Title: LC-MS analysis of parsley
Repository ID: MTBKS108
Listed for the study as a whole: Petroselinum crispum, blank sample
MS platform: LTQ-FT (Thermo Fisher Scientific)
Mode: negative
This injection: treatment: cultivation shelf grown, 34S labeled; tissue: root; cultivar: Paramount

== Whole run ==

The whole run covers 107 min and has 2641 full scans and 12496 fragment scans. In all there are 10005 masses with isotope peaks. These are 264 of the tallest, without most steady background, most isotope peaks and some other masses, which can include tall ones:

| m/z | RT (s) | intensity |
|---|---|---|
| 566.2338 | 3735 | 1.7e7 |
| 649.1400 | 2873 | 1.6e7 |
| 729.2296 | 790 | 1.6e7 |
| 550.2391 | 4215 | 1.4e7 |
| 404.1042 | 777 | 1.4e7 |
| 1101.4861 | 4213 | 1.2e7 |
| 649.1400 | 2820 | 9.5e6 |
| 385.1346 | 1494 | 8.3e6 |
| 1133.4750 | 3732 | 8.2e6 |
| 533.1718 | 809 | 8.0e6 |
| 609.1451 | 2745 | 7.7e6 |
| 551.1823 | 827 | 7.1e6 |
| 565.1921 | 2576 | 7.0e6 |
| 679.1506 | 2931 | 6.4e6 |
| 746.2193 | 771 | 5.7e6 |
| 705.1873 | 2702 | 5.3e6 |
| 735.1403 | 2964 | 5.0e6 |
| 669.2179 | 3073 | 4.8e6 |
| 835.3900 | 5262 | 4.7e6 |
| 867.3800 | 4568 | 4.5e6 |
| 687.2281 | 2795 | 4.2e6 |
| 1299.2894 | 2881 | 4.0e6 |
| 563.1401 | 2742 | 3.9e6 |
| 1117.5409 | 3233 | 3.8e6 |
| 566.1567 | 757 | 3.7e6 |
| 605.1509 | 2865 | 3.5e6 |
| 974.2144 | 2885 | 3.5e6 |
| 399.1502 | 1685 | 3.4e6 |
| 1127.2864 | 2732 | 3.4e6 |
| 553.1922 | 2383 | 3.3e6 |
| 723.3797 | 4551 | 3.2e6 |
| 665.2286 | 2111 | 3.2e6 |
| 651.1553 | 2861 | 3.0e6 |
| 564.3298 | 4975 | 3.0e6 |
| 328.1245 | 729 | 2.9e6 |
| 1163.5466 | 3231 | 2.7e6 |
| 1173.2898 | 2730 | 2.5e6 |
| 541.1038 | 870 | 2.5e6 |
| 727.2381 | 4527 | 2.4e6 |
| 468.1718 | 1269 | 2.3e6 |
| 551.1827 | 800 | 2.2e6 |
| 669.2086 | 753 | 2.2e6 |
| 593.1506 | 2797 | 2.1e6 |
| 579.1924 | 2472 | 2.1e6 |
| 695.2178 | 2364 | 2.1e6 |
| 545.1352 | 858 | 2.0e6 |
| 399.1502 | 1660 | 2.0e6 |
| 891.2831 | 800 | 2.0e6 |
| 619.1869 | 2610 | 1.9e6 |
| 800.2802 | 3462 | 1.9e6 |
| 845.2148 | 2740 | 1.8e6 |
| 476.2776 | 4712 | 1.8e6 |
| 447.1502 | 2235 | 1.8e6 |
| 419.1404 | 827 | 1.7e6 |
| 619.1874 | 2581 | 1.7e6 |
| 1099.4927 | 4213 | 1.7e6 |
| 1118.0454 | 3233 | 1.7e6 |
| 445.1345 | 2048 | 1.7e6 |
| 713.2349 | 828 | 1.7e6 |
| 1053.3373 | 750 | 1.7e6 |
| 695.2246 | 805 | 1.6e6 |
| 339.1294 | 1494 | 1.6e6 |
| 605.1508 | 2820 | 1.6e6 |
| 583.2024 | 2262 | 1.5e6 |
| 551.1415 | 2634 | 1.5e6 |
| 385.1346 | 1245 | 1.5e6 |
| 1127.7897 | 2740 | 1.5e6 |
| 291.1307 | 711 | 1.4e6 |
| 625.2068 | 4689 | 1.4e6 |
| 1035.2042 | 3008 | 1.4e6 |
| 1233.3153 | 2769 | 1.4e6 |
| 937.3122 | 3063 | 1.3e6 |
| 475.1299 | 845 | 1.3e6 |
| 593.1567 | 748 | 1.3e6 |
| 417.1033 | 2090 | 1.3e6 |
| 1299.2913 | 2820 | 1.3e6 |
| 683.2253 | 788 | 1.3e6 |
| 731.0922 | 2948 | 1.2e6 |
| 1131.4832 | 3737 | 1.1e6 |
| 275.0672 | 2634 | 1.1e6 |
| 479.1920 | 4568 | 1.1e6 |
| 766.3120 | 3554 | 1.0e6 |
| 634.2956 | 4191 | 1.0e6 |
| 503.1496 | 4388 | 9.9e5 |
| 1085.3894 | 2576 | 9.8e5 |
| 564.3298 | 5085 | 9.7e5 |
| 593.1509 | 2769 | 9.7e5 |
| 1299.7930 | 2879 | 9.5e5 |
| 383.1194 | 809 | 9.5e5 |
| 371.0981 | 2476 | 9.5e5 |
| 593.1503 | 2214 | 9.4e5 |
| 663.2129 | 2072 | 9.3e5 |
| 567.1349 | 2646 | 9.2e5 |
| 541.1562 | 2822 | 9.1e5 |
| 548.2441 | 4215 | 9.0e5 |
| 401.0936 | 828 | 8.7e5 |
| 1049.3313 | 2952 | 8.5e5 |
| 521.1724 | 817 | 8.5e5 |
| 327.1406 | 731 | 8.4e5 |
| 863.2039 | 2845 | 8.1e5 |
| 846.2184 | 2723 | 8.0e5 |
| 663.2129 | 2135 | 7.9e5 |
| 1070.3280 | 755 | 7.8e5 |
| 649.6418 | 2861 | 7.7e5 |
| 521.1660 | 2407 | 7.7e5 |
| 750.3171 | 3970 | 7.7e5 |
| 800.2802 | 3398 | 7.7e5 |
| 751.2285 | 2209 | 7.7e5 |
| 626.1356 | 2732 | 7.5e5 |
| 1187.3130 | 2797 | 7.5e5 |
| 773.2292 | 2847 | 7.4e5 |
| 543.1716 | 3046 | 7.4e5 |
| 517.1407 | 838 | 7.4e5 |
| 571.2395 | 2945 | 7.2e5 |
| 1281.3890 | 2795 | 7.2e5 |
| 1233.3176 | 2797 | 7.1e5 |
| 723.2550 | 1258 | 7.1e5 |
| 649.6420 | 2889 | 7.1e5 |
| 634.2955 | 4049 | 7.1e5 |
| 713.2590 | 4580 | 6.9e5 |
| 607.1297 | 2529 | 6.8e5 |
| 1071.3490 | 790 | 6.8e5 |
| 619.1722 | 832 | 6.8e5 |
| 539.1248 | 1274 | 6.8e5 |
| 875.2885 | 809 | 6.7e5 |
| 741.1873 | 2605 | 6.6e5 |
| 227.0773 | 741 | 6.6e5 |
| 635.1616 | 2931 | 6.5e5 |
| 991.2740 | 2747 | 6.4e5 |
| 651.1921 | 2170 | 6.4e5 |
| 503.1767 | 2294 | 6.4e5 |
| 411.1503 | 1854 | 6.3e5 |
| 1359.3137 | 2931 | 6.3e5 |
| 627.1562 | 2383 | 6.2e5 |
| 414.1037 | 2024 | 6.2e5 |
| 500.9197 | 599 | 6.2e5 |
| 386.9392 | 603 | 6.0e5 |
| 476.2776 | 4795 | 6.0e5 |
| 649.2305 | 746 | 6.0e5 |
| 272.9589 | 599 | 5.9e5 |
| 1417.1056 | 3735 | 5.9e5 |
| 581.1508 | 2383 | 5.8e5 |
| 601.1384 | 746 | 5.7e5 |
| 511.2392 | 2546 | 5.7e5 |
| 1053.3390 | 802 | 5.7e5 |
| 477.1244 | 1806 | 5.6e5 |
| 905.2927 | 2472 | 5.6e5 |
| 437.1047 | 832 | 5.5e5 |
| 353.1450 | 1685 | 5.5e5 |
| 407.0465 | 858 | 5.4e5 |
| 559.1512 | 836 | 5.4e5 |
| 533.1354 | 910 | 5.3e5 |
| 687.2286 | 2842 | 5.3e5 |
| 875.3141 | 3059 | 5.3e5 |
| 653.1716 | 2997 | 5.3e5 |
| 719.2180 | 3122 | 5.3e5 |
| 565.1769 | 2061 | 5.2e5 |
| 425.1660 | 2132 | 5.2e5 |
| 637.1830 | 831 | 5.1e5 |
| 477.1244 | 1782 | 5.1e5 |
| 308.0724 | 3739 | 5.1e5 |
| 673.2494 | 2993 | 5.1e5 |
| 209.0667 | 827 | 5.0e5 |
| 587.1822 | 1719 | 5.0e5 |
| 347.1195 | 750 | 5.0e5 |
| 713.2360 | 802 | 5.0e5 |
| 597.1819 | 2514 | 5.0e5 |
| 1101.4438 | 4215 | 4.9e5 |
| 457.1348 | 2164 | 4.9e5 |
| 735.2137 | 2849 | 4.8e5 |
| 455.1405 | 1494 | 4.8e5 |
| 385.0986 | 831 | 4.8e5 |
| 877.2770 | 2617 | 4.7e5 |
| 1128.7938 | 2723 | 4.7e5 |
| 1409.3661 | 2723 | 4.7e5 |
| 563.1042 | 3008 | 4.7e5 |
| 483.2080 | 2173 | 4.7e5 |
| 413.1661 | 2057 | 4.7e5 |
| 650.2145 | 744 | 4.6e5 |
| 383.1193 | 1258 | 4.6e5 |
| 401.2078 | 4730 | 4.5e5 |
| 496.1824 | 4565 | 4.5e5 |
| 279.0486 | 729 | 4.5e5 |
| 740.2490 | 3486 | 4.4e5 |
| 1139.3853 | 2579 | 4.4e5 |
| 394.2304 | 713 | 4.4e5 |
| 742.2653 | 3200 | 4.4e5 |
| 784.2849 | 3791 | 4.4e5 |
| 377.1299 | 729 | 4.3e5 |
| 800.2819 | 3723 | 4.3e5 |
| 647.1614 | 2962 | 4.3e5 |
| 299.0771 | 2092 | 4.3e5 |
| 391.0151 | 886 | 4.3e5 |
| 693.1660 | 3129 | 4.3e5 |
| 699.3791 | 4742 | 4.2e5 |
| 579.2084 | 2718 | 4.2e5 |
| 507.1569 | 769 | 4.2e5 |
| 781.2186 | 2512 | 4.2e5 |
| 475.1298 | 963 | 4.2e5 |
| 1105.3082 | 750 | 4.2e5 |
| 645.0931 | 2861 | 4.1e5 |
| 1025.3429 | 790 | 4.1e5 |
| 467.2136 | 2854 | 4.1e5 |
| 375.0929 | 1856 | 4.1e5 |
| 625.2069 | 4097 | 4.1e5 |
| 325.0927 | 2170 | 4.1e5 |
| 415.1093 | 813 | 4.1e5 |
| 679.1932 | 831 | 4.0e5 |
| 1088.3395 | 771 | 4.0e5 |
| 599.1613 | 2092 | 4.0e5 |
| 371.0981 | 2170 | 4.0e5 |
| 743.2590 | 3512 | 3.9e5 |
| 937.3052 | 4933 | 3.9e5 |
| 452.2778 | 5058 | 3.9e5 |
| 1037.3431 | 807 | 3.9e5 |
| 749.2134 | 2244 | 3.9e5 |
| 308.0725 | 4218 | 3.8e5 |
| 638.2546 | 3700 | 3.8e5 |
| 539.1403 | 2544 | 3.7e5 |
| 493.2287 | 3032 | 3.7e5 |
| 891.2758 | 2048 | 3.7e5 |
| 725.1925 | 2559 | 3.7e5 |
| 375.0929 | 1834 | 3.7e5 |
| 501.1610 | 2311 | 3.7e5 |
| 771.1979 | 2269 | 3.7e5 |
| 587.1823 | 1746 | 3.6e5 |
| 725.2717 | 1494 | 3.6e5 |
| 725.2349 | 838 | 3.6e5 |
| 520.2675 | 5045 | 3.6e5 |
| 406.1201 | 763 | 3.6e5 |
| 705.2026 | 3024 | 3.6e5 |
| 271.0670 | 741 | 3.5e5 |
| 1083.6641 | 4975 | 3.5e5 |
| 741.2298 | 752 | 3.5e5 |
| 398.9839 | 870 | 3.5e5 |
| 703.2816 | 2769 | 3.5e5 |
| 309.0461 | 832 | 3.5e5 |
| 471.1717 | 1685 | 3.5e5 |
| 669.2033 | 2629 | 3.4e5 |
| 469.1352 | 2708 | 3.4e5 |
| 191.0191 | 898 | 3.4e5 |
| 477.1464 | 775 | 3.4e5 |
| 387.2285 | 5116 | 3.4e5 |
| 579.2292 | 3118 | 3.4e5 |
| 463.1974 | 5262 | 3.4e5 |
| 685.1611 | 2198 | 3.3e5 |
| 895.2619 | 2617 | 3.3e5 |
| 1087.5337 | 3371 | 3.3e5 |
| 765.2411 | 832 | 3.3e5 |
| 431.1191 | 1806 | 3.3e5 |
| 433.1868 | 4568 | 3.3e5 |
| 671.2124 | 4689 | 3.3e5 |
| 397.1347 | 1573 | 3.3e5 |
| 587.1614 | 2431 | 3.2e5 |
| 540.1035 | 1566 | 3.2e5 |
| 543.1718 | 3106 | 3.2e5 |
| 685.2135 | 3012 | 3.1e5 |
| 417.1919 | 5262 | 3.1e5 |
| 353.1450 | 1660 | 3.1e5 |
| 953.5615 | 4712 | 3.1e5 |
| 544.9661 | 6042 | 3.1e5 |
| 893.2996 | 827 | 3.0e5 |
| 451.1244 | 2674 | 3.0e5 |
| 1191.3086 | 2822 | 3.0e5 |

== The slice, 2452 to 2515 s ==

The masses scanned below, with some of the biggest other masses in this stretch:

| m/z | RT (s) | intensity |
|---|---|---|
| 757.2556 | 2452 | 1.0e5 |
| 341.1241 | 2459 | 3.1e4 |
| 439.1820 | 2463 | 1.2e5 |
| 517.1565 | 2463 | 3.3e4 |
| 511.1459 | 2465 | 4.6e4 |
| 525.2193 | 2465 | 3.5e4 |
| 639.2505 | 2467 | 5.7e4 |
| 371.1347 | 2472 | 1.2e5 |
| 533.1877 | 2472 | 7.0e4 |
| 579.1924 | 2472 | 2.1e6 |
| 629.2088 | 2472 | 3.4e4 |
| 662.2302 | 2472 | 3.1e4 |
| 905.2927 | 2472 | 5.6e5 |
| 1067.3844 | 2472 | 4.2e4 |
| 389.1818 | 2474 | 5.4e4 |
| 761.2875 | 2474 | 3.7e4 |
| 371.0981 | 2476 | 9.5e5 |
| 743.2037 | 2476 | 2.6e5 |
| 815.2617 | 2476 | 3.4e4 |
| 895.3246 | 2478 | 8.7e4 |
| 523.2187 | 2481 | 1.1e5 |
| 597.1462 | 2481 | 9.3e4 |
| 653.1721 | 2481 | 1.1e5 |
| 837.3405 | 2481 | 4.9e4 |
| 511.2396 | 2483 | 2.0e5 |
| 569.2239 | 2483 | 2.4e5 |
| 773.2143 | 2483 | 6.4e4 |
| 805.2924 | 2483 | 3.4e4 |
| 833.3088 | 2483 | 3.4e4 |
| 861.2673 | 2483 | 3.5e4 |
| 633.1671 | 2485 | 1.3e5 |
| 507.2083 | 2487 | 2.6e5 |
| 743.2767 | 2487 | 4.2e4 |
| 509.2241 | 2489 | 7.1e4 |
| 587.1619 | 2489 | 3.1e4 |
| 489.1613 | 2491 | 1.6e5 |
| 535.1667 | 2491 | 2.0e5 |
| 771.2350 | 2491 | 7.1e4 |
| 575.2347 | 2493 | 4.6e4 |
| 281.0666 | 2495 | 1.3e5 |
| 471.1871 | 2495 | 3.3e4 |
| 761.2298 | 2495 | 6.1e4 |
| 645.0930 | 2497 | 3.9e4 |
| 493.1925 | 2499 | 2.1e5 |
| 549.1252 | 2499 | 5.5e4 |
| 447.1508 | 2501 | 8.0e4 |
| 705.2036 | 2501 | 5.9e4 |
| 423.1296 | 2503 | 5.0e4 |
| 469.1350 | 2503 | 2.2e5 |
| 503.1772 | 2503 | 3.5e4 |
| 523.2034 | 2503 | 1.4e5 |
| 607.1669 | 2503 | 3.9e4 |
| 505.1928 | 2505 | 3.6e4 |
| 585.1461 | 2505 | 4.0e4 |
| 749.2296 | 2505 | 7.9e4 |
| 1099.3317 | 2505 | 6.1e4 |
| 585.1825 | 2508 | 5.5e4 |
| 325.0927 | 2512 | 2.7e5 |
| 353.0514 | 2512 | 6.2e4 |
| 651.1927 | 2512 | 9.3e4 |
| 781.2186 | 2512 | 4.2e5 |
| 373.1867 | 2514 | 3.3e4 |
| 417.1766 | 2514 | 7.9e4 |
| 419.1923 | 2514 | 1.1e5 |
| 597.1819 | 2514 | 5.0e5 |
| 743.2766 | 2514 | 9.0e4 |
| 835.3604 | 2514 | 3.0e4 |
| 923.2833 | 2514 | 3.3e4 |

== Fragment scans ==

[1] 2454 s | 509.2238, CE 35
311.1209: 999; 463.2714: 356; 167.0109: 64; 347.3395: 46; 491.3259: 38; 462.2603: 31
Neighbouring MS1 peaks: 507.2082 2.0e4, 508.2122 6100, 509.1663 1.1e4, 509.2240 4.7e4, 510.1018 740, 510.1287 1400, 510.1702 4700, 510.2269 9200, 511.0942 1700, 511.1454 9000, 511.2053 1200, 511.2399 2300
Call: Ion formula C22H37O13-; adduct and structure open. Another ion of the same compound would help confirm this.

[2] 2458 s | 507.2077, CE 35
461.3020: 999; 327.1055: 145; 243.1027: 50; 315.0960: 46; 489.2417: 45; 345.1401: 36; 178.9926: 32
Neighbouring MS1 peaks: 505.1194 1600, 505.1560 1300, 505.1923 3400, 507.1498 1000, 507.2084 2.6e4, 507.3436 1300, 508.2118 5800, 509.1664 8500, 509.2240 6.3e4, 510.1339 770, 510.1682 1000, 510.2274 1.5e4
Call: Ion formula C22H35O13-; adduct and structure open. This scan alone may not settle the call. Much of the strong signal is not assigned to this ion.

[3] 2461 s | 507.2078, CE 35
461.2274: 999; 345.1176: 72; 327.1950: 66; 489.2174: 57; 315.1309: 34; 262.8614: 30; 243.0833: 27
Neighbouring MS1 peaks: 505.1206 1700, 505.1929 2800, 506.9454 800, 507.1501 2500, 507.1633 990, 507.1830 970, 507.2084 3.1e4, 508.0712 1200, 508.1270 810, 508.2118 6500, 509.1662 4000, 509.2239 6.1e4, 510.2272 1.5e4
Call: Ion formula C22H35O13-; adduct and structure open. This scan alone may not settle the call. Much of the strong signal is not assigned to this ion.

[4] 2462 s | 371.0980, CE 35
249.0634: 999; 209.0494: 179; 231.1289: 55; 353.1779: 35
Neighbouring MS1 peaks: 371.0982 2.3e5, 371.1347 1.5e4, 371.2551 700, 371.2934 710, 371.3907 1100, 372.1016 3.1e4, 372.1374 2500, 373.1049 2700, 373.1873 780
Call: Best ion formula, uncertain: C16H19O10-. This scan alone may not settle the call.

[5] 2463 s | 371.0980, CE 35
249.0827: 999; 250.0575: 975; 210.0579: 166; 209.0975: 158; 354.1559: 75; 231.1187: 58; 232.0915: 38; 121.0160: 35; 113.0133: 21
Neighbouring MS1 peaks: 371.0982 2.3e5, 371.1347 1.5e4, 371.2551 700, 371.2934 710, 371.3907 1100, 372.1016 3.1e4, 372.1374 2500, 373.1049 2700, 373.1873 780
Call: Best ion formula, uncertain: C16H19O10-. This scan alone may not settle the call.

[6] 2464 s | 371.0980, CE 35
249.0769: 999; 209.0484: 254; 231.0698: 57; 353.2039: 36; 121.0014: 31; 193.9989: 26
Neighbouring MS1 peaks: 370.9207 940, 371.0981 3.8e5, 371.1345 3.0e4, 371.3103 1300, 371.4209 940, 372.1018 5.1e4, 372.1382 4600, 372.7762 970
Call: Best ion formula, uncertain: C16H19O10-. This scan alone may not settle the call.
Assigned peaks: 249.0769 = C13H13O5-

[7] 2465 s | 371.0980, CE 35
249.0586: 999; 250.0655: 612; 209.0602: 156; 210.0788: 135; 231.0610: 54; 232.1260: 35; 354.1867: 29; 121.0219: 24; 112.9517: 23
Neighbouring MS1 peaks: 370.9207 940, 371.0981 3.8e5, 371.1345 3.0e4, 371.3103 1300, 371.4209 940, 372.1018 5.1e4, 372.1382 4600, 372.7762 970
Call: Best ion formula, uncertain: C16H19O10-. This scan alone may not settle the call. Much of the strong signal is not assigned to this ion.

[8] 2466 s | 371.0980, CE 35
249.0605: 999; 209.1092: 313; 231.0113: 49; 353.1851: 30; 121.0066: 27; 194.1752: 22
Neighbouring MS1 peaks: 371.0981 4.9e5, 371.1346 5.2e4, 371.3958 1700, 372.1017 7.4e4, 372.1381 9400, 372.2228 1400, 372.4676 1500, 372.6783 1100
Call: Best ion formula, uncertain: C16H19O10-.

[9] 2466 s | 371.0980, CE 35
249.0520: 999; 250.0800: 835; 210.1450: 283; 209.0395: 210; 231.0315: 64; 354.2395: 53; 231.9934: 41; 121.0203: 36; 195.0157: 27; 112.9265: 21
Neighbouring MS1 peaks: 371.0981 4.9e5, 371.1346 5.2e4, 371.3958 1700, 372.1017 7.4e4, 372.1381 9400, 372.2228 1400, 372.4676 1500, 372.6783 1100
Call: Best ion formula, uncertain: C16H19O10-. This scan alone may not settle the call. Much of the strong signal is not assigned to this ion.

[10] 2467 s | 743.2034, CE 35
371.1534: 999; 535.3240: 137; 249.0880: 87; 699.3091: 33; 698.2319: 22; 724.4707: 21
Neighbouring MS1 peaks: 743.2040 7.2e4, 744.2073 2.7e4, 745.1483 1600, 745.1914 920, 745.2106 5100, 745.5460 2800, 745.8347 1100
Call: Best ion formula, uncertain: C32H39O20-. This scan alone may not settle the call.

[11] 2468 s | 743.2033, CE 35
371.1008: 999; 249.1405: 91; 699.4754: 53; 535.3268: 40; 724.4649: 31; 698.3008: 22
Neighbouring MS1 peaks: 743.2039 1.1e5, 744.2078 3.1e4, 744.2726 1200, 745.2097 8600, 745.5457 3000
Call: Best ion formula, uncertain: C32H39O20-.

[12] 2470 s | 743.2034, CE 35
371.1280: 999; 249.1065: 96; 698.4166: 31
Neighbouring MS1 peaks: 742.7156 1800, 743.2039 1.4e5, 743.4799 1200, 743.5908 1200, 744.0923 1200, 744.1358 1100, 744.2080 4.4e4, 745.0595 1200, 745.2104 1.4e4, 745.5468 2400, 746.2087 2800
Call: Best ion formula, uncertain: C32H39O20-. This scan alone may not settle the call.
Assigned peaks: 371.1280 = C24H19O4-

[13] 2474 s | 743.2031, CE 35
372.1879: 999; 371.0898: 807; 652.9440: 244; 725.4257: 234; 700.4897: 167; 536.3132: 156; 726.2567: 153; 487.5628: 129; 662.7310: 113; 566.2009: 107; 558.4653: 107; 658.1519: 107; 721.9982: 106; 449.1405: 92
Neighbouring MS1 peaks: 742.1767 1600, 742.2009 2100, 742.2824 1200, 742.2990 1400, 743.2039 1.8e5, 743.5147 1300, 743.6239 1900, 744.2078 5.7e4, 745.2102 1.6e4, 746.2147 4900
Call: Best ion formula, uncertain: C32H39O20-.

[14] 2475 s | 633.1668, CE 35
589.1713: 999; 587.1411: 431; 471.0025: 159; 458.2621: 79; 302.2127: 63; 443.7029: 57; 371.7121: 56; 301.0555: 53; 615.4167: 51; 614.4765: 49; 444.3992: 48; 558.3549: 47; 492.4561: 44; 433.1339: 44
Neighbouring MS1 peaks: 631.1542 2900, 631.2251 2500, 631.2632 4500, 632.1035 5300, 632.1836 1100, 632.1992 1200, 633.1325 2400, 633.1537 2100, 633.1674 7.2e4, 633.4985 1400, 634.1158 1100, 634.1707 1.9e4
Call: Best ion formula, uncertain: C26H33O18-.

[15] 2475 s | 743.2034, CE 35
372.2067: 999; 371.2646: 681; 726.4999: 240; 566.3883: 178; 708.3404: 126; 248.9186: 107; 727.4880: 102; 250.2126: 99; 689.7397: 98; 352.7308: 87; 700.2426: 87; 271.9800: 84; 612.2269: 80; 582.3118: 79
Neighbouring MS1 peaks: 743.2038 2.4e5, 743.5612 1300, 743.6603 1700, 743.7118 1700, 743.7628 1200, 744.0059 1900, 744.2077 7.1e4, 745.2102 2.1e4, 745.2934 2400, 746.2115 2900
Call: Best ion formula, uncertain: C32H39O20-. This scan alone may not settle the call. Much of the strong signal is not assigned to this ion.

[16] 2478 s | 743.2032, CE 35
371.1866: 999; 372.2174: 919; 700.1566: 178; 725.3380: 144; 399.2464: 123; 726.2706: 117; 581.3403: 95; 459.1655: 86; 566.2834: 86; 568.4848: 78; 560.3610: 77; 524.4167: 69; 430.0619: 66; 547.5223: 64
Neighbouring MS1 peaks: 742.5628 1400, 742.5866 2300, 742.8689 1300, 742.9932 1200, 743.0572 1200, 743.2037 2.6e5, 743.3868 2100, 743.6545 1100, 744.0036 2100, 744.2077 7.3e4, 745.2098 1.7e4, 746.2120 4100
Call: Best ion formula, uncertain: C32H39O20-.

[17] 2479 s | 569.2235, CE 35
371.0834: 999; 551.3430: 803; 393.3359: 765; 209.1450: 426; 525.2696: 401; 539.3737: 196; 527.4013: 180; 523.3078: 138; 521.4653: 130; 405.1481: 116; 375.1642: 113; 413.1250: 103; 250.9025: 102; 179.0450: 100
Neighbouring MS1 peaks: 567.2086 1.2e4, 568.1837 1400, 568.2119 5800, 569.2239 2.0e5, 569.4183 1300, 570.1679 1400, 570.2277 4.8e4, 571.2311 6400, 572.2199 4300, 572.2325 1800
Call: Best ion formula, uncertain: C27H37O13-. Much of the strong signal is not assigned to this ion.

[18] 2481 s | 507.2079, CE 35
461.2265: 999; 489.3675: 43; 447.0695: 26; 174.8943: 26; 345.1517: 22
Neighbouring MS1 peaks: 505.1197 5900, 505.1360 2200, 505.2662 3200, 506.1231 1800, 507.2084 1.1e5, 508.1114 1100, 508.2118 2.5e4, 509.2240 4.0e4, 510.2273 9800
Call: Best ion formula, uncertain: C22H35O13-. This scan alone may not settle the call. Much of the strong signal is not assigned to this ion.

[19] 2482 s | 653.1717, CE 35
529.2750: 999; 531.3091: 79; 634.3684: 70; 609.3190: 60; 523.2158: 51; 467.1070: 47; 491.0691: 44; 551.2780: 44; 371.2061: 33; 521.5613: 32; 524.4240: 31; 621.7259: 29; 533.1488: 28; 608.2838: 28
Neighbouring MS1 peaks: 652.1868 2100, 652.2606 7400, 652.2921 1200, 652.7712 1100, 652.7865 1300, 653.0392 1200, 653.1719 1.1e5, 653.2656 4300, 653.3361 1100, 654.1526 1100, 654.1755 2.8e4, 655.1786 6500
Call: Best ion formula, uncertain: C29H33O17-. Much of the strong signal is not assigned to this ion.

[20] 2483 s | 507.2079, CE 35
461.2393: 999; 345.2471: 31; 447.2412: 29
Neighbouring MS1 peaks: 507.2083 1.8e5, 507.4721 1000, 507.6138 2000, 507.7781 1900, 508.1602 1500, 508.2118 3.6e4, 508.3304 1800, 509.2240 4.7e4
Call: Best ion formula, uncertain: C22H35O13-. This scan alone may not settle the call. Much of the strong signal is not assigned to this ion.

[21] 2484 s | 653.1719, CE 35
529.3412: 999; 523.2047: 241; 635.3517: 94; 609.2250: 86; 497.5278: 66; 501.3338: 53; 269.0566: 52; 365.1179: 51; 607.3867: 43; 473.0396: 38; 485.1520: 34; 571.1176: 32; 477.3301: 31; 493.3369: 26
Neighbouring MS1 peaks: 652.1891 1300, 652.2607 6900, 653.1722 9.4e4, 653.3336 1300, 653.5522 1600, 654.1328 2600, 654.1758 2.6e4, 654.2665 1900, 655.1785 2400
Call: Best ion formula, uncertain: C29H33O17-. This scan alone may not settle the call. Much of the strong signal is not assigned to this ion.

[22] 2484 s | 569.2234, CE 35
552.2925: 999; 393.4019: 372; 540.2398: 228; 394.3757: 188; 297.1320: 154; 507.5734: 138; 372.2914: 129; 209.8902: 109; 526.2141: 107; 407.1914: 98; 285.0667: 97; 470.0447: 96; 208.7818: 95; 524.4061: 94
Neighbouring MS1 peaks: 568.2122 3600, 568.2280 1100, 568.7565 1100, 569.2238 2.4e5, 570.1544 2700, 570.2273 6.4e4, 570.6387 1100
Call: Best ion formula, uncertain: C27H37O13-. Much of the strong signal is not assigned to this ion.

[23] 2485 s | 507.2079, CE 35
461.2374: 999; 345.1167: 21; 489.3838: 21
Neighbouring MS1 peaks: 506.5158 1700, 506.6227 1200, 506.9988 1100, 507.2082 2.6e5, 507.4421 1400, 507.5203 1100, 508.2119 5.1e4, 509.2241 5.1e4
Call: Best ion formula, uncertain: C22H35O13-. This scan alone may not settle the call. Much of the strong signal is not assigned to this ion.

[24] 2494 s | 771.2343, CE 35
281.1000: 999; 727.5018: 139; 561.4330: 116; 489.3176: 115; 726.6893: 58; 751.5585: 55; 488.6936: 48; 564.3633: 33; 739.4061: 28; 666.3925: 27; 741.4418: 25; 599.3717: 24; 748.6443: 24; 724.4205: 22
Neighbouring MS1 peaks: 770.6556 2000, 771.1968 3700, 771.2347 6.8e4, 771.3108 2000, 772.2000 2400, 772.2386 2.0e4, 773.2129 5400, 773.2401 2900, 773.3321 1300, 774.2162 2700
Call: Best ion formula, uncertain: C34H43O20-.

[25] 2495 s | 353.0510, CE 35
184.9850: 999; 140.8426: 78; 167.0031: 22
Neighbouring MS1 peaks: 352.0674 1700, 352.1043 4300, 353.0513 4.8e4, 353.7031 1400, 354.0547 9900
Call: Likely inorganic or metal-containing ion.

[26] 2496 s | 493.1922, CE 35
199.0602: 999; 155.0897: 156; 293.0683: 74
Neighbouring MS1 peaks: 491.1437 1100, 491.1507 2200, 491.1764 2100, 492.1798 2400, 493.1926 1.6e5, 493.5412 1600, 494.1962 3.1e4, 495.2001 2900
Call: Best ion formula, uncertain: C21H33O13-. This scan alone may not settle the call.
Assigned peaks: 199.0602 = C9H11O5-

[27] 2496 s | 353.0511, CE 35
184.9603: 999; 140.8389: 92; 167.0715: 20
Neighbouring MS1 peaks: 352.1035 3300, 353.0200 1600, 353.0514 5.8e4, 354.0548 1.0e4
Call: Ranked ion formulas (unconfirmed): C9H14N4O9P-, score 0.09.

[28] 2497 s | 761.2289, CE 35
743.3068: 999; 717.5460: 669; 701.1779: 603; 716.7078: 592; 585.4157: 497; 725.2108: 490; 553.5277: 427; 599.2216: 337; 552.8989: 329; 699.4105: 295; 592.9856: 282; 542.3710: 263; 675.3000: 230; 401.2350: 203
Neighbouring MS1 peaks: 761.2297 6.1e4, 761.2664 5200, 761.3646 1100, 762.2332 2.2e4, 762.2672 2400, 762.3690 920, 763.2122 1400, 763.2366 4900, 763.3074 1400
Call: Mass differences fit 2 H2O to 725.2108.

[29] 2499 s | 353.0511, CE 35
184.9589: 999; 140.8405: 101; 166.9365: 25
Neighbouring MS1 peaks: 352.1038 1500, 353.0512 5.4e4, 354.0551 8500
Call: Likely inorganic or metal-containing ion.

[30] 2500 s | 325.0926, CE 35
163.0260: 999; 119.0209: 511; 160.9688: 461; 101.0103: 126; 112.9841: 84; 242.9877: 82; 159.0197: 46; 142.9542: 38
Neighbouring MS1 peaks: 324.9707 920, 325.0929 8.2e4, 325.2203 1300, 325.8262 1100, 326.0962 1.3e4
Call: Best ion formula, uncertain: C15H17O8-. This scan alone may not settle the call. Much of the strong signal is not assigned to this ion.

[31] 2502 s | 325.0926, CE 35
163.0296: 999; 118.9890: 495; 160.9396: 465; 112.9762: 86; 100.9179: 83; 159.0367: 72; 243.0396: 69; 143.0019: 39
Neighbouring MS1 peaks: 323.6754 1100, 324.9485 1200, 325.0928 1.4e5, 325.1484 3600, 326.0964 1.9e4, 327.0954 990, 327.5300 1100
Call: Best ion formula, uncertain: C15H17O8-. This scan alone may not settle the call. Much of the strong signal is not assigned to this ion.

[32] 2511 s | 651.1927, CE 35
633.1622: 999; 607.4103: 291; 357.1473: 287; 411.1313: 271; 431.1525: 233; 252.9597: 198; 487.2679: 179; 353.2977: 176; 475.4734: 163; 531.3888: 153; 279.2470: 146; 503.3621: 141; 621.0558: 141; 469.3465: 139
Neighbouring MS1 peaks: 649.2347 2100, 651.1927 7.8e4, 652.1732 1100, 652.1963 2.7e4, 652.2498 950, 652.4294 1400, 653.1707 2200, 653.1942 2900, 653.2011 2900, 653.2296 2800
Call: Best ion formula, uncertain: C30H35O16-. This scan alone may not settle the call. Much of the strong signal is not assigned to this ion.

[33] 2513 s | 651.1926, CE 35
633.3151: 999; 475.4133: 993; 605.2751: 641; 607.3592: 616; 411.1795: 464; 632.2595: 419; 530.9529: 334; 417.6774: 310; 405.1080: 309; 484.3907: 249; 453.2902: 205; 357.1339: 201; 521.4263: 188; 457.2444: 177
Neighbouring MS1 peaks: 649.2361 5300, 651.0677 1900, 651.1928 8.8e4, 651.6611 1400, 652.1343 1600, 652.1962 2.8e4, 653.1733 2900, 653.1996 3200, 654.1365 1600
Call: Best ion formula, uncertain: C30H35O16-. Much of the strong signal is not assigned to this ion.

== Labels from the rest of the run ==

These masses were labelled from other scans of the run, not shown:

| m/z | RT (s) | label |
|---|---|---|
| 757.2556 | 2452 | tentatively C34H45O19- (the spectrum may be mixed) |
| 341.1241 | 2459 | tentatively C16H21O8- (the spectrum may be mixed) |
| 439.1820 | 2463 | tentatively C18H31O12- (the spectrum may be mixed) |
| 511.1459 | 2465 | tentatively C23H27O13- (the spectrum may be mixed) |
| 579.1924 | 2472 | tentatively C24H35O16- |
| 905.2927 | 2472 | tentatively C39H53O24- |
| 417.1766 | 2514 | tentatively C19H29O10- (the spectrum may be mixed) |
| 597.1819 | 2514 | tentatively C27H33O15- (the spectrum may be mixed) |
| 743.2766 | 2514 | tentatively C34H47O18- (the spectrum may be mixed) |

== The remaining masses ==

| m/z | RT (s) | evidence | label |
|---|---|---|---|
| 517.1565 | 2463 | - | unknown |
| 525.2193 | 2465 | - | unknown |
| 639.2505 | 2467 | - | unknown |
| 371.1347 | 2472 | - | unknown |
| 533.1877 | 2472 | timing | probably [M-H]- of the molecule that gives 579.1924 (tentatively C23H34O14) |
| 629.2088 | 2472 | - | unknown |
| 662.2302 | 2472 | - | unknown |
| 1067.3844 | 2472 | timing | probably [2M-H]- of the molecule that gives 579.1924 (tentatively C23H34O14) |
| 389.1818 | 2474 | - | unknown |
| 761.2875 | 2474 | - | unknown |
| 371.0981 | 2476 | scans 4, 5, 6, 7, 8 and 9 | tentatively C16H19O10- |
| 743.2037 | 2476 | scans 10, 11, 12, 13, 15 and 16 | tentatively C32H39O20- |
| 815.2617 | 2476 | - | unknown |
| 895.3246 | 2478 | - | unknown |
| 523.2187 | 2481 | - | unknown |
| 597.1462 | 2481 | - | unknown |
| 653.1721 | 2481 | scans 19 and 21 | tentatively C29H33O17- (the spectrum may be mixed) |
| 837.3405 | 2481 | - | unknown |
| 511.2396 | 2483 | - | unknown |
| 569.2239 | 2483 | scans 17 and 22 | tentatively C27H37O13- (the spectrum may be mixed) |
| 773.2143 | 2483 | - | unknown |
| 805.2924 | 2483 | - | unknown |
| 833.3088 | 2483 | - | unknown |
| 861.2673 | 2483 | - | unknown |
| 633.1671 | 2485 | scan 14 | tentatively C26H33O18- |
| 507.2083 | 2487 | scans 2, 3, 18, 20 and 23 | probably C22H35O13- (the spectrum may be mixed) |
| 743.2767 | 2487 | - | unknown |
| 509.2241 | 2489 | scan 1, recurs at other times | probably C22H37O13- (perhaps background, or a peak's tail) |
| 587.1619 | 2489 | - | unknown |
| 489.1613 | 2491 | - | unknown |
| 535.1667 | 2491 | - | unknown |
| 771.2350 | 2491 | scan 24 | tentatively C34H43O20- |
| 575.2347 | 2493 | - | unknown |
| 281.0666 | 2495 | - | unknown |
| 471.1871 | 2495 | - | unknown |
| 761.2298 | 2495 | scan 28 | unknown |
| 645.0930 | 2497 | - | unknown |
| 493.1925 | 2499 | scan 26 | tentatively C21H33O13- |
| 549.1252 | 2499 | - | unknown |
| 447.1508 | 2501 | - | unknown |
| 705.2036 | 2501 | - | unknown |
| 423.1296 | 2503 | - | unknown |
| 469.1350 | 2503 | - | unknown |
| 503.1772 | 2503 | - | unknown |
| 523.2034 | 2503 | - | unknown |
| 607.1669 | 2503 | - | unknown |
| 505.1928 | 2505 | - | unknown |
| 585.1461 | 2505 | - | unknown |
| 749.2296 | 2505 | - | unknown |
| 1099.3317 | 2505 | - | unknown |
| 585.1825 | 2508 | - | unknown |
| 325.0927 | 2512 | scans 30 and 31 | tentatively C15H17O8- (the spectrum may be mixed) |
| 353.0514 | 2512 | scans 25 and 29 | probably an inorganic or metal-containing ion |
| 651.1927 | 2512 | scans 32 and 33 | tentatively C30H35O16- (the spectrum may be mixed) |
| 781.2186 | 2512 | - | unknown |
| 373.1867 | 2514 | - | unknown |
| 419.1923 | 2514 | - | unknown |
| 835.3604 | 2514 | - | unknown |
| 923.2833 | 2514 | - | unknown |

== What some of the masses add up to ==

- At 2472 s, 3 masses probably come from one molecule, C23H34O14: 579.1924 [M+HCOO]-, 533.1877 [M-H]- and 1067.3844 [2M-H]-.